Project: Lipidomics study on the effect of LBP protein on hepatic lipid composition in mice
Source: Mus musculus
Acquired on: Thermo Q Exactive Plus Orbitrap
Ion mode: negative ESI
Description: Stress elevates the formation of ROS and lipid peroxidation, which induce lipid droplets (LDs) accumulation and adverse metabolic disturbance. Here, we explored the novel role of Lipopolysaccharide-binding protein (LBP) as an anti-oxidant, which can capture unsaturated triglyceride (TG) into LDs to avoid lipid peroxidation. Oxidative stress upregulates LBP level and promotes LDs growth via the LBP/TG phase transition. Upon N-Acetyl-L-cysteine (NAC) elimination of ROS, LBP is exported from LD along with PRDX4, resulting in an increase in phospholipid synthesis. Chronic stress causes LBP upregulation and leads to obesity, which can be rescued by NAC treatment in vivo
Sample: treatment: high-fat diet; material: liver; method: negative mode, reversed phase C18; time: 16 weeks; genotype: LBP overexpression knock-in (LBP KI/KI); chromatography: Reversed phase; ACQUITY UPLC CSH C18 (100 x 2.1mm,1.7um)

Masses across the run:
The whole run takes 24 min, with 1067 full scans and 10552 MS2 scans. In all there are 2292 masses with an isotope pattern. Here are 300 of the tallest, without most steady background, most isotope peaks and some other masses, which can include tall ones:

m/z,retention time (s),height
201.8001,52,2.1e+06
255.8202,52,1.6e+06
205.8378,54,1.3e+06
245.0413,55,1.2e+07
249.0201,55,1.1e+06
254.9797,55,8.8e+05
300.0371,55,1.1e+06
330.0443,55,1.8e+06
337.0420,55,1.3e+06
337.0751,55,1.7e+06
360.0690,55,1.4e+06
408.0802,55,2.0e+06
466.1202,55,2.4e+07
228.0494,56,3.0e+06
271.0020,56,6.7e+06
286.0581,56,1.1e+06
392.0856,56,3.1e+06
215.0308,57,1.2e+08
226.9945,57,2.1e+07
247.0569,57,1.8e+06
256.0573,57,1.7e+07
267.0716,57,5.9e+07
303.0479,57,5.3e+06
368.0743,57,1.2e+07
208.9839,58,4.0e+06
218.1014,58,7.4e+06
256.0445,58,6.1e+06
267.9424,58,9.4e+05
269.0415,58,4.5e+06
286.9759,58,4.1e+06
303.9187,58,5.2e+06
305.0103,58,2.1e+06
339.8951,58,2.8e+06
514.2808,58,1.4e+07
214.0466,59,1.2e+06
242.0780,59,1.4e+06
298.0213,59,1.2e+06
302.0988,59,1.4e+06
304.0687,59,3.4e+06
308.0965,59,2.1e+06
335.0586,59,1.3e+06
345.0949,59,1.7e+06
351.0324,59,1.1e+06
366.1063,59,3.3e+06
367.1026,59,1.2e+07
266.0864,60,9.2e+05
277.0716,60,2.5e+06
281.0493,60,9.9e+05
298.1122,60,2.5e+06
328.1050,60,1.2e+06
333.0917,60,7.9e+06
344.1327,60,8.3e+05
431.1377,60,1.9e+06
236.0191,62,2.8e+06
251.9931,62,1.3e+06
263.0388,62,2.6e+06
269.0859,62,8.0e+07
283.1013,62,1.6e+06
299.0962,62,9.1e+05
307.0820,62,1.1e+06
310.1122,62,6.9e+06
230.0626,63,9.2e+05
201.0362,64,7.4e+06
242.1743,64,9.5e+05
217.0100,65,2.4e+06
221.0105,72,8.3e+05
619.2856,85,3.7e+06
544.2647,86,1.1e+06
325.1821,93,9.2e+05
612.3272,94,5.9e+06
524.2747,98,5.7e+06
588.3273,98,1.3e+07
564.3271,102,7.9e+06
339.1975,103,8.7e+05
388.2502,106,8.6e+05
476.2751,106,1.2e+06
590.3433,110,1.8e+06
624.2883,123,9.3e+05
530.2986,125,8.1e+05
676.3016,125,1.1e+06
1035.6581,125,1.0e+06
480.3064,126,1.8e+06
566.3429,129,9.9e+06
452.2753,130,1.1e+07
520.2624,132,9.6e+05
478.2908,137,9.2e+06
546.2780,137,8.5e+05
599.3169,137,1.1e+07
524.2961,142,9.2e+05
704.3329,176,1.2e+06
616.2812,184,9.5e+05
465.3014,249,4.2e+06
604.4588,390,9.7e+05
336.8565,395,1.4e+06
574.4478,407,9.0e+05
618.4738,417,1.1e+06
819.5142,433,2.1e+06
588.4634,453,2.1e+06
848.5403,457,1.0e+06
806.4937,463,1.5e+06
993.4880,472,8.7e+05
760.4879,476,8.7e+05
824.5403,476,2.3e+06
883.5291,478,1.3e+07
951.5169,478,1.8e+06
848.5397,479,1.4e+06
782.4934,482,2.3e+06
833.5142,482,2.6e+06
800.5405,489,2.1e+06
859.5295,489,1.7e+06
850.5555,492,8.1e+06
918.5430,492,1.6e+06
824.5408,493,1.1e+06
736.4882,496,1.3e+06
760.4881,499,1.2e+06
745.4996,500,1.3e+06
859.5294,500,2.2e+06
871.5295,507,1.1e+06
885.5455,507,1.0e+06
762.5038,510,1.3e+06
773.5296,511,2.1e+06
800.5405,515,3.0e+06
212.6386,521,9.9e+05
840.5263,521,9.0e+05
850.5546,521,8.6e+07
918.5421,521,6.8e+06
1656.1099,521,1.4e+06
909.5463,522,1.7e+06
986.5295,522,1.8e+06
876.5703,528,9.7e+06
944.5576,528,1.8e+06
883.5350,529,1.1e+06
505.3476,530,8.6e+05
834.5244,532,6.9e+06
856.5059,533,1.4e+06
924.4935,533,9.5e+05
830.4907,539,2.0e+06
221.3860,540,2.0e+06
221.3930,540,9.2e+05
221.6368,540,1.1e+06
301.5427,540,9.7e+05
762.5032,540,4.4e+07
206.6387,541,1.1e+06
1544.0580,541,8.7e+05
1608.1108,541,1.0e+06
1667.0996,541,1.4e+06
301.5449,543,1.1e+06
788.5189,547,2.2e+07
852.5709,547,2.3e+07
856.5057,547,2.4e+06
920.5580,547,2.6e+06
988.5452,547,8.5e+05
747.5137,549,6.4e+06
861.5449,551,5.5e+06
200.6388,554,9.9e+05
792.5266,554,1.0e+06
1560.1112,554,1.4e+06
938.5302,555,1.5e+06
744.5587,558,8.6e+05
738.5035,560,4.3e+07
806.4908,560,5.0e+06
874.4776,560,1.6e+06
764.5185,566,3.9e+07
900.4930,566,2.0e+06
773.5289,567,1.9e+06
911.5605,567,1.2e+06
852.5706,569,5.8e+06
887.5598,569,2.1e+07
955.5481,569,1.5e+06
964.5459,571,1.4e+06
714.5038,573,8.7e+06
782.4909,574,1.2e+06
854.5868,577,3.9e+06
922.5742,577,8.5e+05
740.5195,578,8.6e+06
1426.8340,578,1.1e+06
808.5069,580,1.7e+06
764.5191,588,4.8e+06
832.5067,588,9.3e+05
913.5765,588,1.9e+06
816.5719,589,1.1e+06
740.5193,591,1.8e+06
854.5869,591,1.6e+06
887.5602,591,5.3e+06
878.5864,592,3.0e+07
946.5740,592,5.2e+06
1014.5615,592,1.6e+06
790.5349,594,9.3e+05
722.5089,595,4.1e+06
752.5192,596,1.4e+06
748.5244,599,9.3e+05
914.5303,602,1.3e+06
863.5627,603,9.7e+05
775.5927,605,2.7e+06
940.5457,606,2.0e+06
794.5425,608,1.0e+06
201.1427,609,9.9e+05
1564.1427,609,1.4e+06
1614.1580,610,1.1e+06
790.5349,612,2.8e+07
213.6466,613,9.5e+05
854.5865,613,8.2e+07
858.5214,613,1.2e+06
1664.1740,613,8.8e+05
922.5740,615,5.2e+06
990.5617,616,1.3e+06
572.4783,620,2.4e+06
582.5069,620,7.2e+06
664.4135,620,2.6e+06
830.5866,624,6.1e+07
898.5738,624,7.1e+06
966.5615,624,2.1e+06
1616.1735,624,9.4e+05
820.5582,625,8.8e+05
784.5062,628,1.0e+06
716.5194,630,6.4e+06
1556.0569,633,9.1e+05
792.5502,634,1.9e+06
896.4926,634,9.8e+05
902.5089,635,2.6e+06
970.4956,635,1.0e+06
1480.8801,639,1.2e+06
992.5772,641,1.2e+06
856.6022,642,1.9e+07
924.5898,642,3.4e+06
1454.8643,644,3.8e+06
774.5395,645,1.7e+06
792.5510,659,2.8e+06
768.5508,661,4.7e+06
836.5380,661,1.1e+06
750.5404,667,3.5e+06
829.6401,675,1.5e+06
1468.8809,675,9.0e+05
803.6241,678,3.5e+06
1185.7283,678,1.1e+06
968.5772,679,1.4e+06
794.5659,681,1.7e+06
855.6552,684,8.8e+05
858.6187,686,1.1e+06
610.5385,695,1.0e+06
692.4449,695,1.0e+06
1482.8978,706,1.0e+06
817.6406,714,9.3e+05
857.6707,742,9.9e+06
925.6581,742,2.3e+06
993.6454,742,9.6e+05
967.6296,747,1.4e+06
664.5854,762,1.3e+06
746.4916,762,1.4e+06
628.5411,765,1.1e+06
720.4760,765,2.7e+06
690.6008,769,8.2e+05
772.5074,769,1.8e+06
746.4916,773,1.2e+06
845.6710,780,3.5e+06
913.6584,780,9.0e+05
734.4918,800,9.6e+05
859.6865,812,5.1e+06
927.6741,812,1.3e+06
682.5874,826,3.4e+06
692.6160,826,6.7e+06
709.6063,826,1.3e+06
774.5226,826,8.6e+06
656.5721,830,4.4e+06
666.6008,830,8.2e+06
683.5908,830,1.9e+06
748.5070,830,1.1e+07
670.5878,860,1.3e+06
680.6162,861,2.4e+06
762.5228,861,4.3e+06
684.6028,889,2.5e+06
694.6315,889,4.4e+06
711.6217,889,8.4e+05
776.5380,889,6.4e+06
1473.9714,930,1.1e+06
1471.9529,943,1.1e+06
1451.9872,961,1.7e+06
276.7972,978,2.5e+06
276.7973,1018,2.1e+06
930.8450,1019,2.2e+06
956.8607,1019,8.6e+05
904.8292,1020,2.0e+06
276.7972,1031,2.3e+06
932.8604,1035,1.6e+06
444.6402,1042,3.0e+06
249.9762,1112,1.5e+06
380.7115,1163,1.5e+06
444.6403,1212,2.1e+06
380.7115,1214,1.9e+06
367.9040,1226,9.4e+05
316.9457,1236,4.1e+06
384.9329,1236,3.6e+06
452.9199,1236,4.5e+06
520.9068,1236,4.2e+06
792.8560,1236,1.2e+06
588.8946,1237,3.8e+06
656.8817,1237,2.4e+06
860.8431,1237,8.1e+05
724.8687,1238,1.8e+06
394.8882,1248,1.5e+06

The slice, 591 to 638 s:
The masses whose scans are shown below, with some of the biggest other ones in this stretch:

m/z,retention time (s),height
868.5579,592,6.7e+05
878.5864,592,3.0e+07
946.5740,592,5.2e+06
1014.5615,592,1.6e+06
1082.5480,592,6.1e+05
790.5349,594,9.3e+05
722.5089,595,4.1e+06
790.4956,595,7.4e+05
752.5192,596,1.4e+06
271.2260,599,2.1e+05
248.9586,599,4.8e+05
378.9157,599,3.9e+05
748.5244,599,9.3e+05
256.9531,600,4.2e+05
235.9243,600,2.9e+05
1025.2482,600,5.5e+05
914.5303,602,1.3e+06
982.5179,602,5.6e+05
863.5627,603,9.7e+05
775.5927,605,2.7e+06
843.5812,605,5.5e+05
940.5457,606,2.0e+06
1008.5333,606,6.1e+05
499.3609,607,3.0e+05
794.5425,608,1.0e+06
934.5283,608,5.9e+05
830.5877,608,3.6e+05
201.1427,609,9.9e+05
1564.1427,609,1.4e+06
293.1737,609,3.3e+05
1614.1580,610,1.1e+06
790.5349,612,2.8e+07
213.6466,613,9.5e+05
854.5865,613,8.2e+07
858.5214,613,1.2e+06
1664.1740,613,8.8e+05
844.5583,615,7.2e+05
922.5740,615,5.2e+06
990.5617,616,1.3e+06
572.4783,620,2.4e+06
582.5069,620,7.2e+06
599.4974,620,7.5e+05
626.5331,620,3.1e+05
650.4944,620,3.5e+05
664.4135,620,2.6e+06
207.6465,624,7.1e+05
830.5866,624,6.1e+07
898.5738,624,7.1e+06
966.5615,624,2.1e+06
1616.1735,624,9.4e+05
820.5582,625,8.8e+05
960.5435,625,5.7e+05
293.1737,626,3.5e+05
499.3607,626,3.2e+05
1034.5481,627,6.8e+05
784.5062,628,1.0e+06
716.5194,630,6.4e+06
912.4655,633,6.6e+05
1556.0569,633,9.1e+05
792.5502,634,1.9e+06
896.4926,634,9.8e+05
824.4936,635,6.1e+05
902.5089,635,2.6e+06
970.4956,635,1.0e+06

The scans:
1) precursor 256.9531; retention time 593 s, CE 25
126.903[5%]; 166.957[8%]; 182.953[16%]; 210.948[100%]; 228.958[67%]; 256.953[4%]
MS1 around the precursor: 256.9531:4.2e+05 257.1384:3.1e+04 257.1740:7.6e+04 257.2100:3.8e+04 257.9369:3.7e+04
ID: Reads as inorganic or metal-containing ion.

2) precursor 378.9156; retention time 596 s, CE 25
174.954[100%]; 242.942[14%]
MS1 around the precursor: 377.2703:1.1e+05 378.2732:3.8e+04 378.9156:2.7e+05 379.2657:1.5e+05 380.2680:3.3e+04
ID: Reads as inorganic or metal-containing ion.

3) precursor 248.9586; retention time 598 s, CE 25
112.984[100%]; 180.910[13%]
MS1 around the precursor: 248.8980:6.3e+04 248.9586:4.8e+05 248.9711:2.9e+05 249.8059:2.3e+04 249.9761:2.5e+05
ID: Reads as inorganic or metal-containing ion. A better scan would help confirm this.

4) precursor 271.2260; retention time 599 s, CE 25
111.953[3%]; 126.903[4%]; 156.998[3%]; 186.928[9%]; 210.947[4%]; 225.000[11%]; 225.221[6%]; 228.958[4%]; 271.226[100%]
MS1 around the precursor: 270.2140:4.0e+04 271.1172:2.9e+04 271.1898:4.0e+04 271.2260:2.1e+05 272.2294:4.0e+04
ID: Composition C16H31O3-; not identified further. A better scan would help confirm this.

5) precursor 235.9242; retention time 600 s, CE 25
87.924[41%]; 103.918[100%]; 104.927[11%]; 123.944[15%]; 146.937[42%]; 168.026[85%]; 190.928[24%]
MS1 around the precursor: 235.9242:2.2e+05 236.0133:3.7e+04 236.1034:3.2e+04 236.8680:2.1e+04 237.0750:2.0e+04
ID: Reads as inorganic or metal-containing ion.

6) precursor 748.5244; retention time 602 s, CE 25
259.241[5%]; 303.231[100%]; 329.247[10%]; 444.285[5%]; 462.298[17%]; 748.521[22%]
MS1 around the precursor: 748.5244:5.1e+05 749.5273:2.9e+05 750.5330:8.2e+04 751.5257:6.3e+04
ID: Composition C43H75NO7P-; not identified further. Class: Glycerophospholipids.
Assigned peaks:
m/z 259.241 C19H31-
m/z 303.231 C20H31O2-
m/z 444.285 C23H43NO5P-
m/z 748.521 precursor

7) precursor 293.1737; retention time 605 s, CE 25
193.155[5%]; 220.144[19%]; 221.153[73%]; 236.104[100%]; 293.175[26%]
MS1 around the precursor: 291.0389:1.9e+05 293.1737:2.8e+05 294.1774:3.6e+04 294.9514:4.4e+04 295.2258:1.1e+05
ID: Composition C17H25O4-; not identified further.
Assigned peaks:
m/z 220.144 C14H20O2-•
m/z 221.153 C14H21O2-
m/z 236.104 C13H16O4-•
m/z 293.175 precursor

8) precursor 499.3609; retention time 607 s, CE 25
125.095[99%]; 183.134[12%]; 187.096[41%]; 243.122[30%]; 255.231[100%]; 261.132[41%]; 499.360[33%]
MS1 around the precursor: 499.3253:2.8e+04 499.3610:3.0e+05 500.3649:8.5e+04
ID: Composition C28H51O7-; not identified further. Class: Glycerolipids.
Assigned peaks:
m/z 125.095 C8H13O-
m/z 187.096 C9H15O4-
m/z 243.122 C12H19O5-
m/z 255.231 C16H31O2-
m/z 261.132 C12H21O6-
m/z 499.360 precursor

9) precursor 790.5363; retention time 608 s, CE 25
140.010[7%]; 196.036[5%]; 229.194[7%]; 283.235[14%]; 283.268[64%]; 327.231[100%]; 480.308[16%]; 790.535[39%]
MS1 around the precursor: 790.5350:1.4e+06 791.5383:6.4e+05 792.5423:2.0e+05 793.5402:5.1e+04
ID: C45H77NO8P-; most likely C45H78NO8P as [M-H]-. No structure assigned. Class: Glycerophospholipids.
Assigned peaks:
m/z 140.010 C2H7NO4P-
m/z 196.036 C5H11NO5P-
m/z 229.194 C17H25-
m/z 327.231 C22H31O2-
m/z 480.308 C30H42NO4-
m/z 790.535 precursor

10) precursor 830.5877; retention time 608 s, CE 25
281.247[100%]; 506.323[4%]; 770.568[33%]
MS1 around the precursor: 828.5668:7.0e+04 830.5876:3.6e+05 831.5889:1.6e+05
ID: Fragments are those of a phosphatidylcholine. Mass fits PC 18:1_18:1, C44H84NO8P, as [M+HCOO]-.
Assigned peaks:
m/z 281.247 C18H33O2-
m/z 506.323 C25H49NO7P-

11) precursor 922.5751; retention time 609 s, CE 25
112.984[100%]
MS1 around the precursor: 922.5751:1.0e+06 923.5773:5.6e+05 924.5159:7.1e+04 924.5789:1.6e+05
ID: Composition C48H86NNaO12P-; not identified further. This ion alone may not settle the call.
Assigned peaks:
m/z 112.984 C2H2NaO4-

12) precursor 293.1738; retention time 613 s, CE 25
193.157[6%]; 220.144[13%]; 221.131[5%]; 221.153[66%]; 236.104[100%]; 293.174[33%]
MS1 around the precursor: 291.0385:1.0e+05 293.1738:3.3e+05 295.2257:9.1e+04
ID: Composition C17H25O4-; not identified further.
Assigned peaks:
m/z 220.144 C14H20O2-•
m/z 221.153 C14H21O2-
m/z 236.104 C13H16O4-•
m/z 293.174 precursor

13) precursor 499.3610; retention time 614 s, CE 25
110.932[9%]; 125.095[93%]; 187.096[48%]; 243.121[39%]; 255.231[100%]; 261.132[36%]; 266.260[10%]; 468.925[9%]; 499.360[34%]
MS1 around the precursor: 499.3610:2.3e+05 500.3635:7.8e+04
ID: Composition C28H51O7-; not identified further. Class: Glycerolipids.
Assigned peaks:
m/z 125.095 C8H13O-
m/z 187.096 C9H15O4-
m/z 243.121 C12H19O5-
m/z 255.231 C16H31O2-
m/z 261.132 C12H21O6-
m/z 499.360 precursor

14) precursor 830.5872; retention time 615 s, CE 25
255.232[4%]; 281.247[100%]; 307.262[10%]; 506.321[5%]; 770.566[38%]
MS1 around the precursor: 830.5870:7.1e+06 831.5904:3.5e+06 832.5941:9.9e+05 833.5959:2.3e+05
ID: PC 18:1_18:1, C44H84NO8P, [M+HCOO]-; phosphatidylcholine by its class-specific fragments. Chain lengths come from the fragments; sn-positions and double-bond positions are open.
Assigned peaks:
m/z 281.247 C18H33O2-
m/z 307.262 C20H35O2-
m/z 506.321 C25H49NO7P-
m/z 770.566 C43H81NO8P-

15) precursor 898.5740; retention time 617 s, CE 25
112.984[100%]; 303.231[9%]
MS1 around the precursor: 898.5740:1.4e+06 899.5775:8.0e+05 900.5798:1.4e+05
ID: Elutes with scan 14, and the two masses fit one molecule, C44H84NO8P, as [M+HCOO]- there and [M+HCOO+HCOONa]- here. So this ion is probably C46H86NNaO12P-.
Assigned peaks:
m/z 112.984 C2H2NaO4-
m/z 303.231 C20H31O2-

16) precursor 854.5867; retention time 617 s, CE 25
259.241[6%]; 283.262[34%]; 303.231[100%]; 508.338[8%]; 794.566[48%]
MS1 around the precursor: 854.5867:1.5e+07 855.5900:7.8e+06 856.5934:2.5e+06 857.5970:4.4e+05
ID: phosphatidylcholine; PC 18:0_20:4; C46H84NO8P; [M+HCOO]-.
Assigned peaks:
m/z 259.241 C19H31-
m/z 283.262 C18H35O2-
m/z 303.231 C20H31O2-
m/z 508.338 C25H51NO7P-
m/z 794.566 C45H81NO8P-

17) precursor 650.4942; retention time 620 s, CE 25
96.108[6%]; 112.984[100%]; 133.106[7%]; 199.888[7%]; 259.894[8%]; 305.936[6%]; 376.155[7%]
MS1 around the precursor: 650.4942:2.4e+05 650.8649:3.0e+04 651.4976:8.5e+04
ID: Composition C36H69NNaO7-; not identified further. This ion alone may not settle the call.
Assigned peaks:
m/z 112.984 C2H2NaO4-

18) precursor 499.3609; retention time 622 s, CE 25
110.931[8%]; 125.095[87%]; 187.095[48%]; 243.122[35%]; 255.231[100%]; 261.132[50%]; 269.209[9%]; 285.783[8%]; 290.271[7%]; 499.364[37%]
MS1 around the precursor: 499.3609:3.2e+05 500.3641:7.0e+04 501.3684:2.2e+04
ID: Composition C28H51O7-; not identified further. Class: Glycerolipids.
Assigned peaks:
m/z 125.095 C8H13O-
m/z 187.095 C9H15O4-
m/z 243.122 C12H19O5-
m/z 255.231 C16H31O2-
m/z 261.132 C12H21O6-
m/z 269.209 C16H29O3-
m/z 499.364 precursor

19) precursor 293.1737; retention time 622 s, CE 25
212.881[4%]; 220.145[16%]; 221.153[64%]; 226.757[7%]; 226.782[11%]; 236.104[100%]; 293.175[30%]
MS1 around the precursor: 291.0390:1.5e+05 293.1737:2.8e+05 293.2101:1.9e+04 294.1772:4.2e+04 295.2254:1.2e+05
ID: Composition C17H25O4-; not identified further.
Assigned peaks:
m/z 220.145 C14H20O2-•
m/z 221.153 C14H21O2-
m/z 236.104 C13H16O4-•
m/z 293.175 precursor

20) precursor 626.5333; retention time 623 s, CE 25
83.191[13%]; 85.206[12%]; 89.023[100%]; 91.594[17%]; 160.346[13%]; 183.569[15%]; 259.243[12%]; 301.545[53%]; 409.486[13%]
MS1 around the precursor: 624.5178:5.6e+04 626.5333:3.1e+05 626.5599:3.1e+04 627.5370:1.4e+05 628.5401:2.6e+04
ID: Tentative composition C37H72NO6-. Much of the strong signal is not assigned to this ion.

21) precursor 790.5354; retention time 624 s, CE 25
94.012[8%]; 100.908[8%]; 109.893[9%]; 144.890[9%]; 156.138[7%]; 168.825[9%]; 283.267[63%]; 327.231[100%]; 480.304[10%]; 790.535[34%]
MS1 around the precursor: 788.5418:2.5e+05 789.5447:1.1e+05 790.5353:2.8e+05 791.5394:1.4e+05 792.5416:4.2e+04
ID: C45H77NO8P-; most likely C45H78NO8P as [M-H]-. No structure assigned. Class: Glycerophospholipids.
Assigned peaks:
m/z 156.138 C9H18NO-
m/z 327.231 C22H31O2-
m/z 790.535 precursor

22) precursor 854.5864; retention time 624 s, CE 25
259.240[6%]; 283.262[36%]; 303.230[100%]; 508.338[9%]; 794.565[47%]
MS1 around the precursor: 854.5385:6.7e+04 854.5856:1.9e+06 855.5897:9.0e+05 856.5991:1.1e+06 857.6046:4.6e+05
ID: phosphatidylcholine; PC 18:0_20:4; C46H84NO8P; [M+HCOO]-.
Assigned peaks:
m/z 259.240 C19H31-
m/z 283.262 C18H35O2-
m/z 303.230 C20H31O2-
m/z 508.338 C25H51NO7P-
m/z 794.565 C45H81NO8P-

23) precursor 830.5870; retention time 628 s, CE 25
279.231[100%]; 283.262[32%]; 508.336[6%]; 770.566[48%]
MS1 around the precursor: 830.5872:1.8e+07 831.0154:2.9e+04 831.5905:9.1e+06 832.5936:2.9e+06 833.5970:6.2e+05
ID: The fragments point to phosphatidylcholine: PC 18:0_18:2, C44H84NO8P, [M+HCOO]-.
Assigned peaks:
m/z 279.231 C18H31O2-
m/z 283.262 C18H35O2-
m/z 508.336 C25H51NO7P-
m/z 770.566 C43H81NO8P-

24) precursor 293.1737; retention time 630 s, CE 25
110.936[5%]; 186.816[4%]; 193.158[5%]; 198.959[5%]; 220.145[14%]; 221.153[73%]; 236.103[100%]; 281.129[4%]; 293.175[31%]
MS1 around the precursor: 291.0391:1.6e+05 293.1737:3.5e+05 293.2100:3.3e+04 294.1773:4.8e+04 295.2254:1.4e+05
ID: Composition C17H25O4-; not identified further.
Assigned peaks:
m/z 193.158 C13H21O-
m/z 220.145 C14H20O2-•
m/z 221.153 C14H21O2-
m/z 236.103 C13H16O4-•
m/z 293.175 precursor

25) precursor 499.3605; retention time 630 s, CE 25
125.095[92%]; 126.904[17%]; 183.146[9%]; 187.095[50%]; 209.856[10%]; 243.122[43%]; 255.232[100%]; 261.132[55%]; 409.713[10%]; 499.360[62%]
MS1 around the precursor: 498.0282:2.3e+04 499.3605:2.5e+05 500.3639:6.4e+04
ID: Composition C28H51O7-; not identified further. Class: Glycerolipids.
Assigned peaks:
m/z 125.095 C8H13O-
m/z 187.095 C9H15O4-
m/z 243.122 C12H19O5-
m/z 255.232 C16H31O2-
m/z 261.132 C12H21O6-
m/z 499.360 precursor

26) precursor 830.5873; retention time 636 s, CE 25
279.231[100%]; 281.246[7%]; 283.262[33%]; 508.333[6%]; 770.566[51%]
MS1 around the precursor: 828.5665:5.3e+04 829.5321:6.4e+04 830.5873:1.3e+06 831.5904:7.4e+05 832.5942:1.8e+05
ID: PC 18:0_18:2, C44H84NO8P, [M+HCOO]-; phosphatidylcholine by its class-specific fragments. Chain lengths come from the fragments; sn-positions and double-bond positions are open.
Assigned peaks:
m/z 279.231 C18H31O2-
m/z 281.246 C18H33O2-
m/z 283.262 C18H35O2-
m/z 770.566 C43H81NO8P-

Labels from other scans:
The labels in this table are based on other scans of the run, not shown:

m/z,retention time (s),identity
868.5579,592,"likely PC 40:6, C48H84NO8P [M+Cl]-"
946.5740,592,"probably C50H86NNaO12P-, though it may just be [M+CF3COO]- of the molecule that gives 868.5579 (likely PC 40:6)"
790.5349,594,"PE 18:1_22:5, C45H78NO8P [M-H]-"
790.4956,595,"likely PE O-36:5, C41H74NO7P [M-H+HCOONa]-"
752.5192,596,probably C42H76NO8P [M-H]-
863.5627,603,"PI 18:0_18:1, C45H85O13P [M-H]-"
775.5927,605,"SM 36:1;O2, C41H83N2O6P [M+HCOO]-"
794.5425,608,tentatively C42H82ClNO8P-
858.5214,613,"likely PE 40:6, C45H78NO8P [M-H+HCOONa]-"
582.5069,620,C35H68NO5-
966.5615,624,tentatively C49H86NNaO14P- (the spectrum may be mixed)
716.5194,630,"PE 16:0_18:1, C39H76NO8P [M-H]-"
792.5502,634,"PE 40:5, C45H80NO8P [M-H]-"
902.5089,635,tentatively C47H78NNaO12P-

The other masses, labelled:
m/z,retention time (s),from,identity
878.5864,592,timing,probably [M+HCOO]- of the molecule that gives 868.5579 (likely PC 40:6)
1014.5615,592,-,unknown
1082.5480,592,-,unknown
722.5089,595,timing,probably [M-H]- of the molecule that gives 790.4956 (likely PE O-36:5)
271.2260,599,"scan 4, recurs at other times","probably C16H31O3- (perhaps background, or a peak's tail)"
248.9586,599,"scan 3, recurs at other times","probably an inorganic or metal-containing ion (perhaps background, or a peak's tail)"
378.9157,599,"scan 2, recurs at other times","probably an inorganic or metal-containing ion (perhaps background, or a peak's tail)"
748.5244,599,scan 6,C43H75NO7P-
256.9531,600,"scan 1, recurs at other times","probably an inorganic or metal-containing ion (perhaps background, or a peak's tail)"
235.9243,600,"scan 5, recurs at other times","probably an inorganic or metal-containing ion (perhaps background, or a peak's tail)"
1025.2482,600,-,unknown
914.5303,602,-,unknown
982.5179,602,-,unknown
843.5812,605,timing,probably [M+HCOO+HCOONa]- of the molecule that gives 775.5927 (SM 36:1;O2)
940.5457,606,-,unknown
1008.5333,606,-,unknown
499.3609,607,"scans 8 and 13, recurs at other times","C28H51O7- (perhaps background, or a peak's tail)"
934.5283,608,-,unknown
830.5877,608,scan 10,"PC 18:1_18:1, C44H84NO8P [M+HCOO]-"
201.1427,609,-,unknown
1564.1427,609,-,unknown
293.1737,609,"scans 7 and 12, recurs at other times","C17H25O4- (perhaps background, or a peak's tail)"
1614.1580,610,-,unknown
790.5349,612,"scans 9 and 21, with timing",probably [M-H]- of the molecule that gives 858.5214 (likely PE 40:6)
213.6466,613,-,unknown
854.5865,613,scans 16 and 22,"PC 18:0_20:4, C46H84NO8P [M+HCOO]-"
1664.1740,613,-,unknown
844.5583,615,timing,probably [M+Cl]- of the molecule that gives 854.5865 (PC 18:0_20:4)
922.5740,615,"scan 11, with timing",probably [M+HCOO+HCOONa]- of the molecule that gives 854.5865 (PC 18:0_20:4)
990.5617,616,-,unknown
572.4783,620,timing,probably [M+Cl]- of the molecule that gives 582.5069 (C34H67NO3)
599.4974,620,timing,probably [M+NO3]- of the molecule that gives 582.5069 (C34H67NO3)
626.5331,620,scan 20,tentatively C37H72NO6- (the spectrum may be mixed)
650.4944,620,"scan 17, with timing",probably [M+HCOO+HCOONa]- of the molecule that gives 582.5069 (C34H67NO3)
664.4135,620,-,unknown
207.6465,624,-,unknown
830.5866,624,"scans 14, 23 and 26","PC 18:1_18:1, C44H84NO8P [M+HCOO]-"
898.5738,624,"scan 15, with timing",probably [M+HCOO+HCOONa]- of the molecule that gives 830.5866 (PC 18:1_18:1)
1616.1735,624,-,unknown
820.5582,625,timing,probably [M+Cl]- of the molecule that gives 830.5866 (PC 18:1_18:1)
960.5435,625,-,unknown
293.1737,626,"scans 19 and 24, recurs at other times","C17H25O4- (perhaps background, or a peak's tail)"
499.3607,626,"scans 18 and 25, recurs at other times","C28H51O7- (perhaps background, or a peak's tail)"
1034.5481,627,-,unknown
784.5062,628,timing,probably [M-H+HCOONa]- of the molecule that gives 716.5194 (PE 16:0_18:1)
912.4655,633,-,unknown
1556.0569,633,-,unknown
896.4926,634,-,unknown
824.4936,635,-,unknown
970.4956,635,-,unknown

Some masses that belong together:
- At 592 s, 2 masses probably come from one molecule, likely PC 40:6 (C48H84NO8P): 868.5579 [M+Cl]- and 878.5864 [M+HCOO]-.
- At 595 s, 2 masses probably come from one molecule, likely PE O-36:5 (C41H74NO7P): 790.4956 [M-H+HCOONa]- and 722.5089 [M-H]-.
- At 605 s, 2 masses probably come from one molecule, SM 36:1;O2 (C41H83N2O6P): 775.5927 [M+HCOO]- and 843.5812 [M+HCOO+HCOONa]-.
- At 613 s, 3 masses probably come from one molecule, PC 18:0_20:4 (C46H84NO8P): 854.5865 [M+HCOO]-, 844.5583 [M+Cl]- and 922.5740 [M+HCOO+HCOONa]-.
- At 613 s, 2 masses probably come from one molecule, likely PE 40:6 (C45H78NO8P): 858.5214 [M-H+HCOONa]- and 790.5349 [M-H]-.
- At 620 s, 4 masses probably come from one molecule, C34H67NO3: 582.5069 [M+HCOO]-, 572.4783 [M+Cl]-, 599.4974 [M+NO3]- and 650.4944 [M+HCOO+HCOONa]-.
- At 624 s, 3 masses probably come from one molecule, PC 18:1_18:1 (C44H84NO8P): 830.5866 [M+HCOO]-, 820.5582 [M+Cl]- and 898.5738 [M+HCOO+HCOONa]-.
- At 630 s, 2 masses probably come from one molecule, PE 16:0_18:1 (C39H76NO8P): 716.5194 [M-H]- and 784.5062 [M-H+HCOONa]-.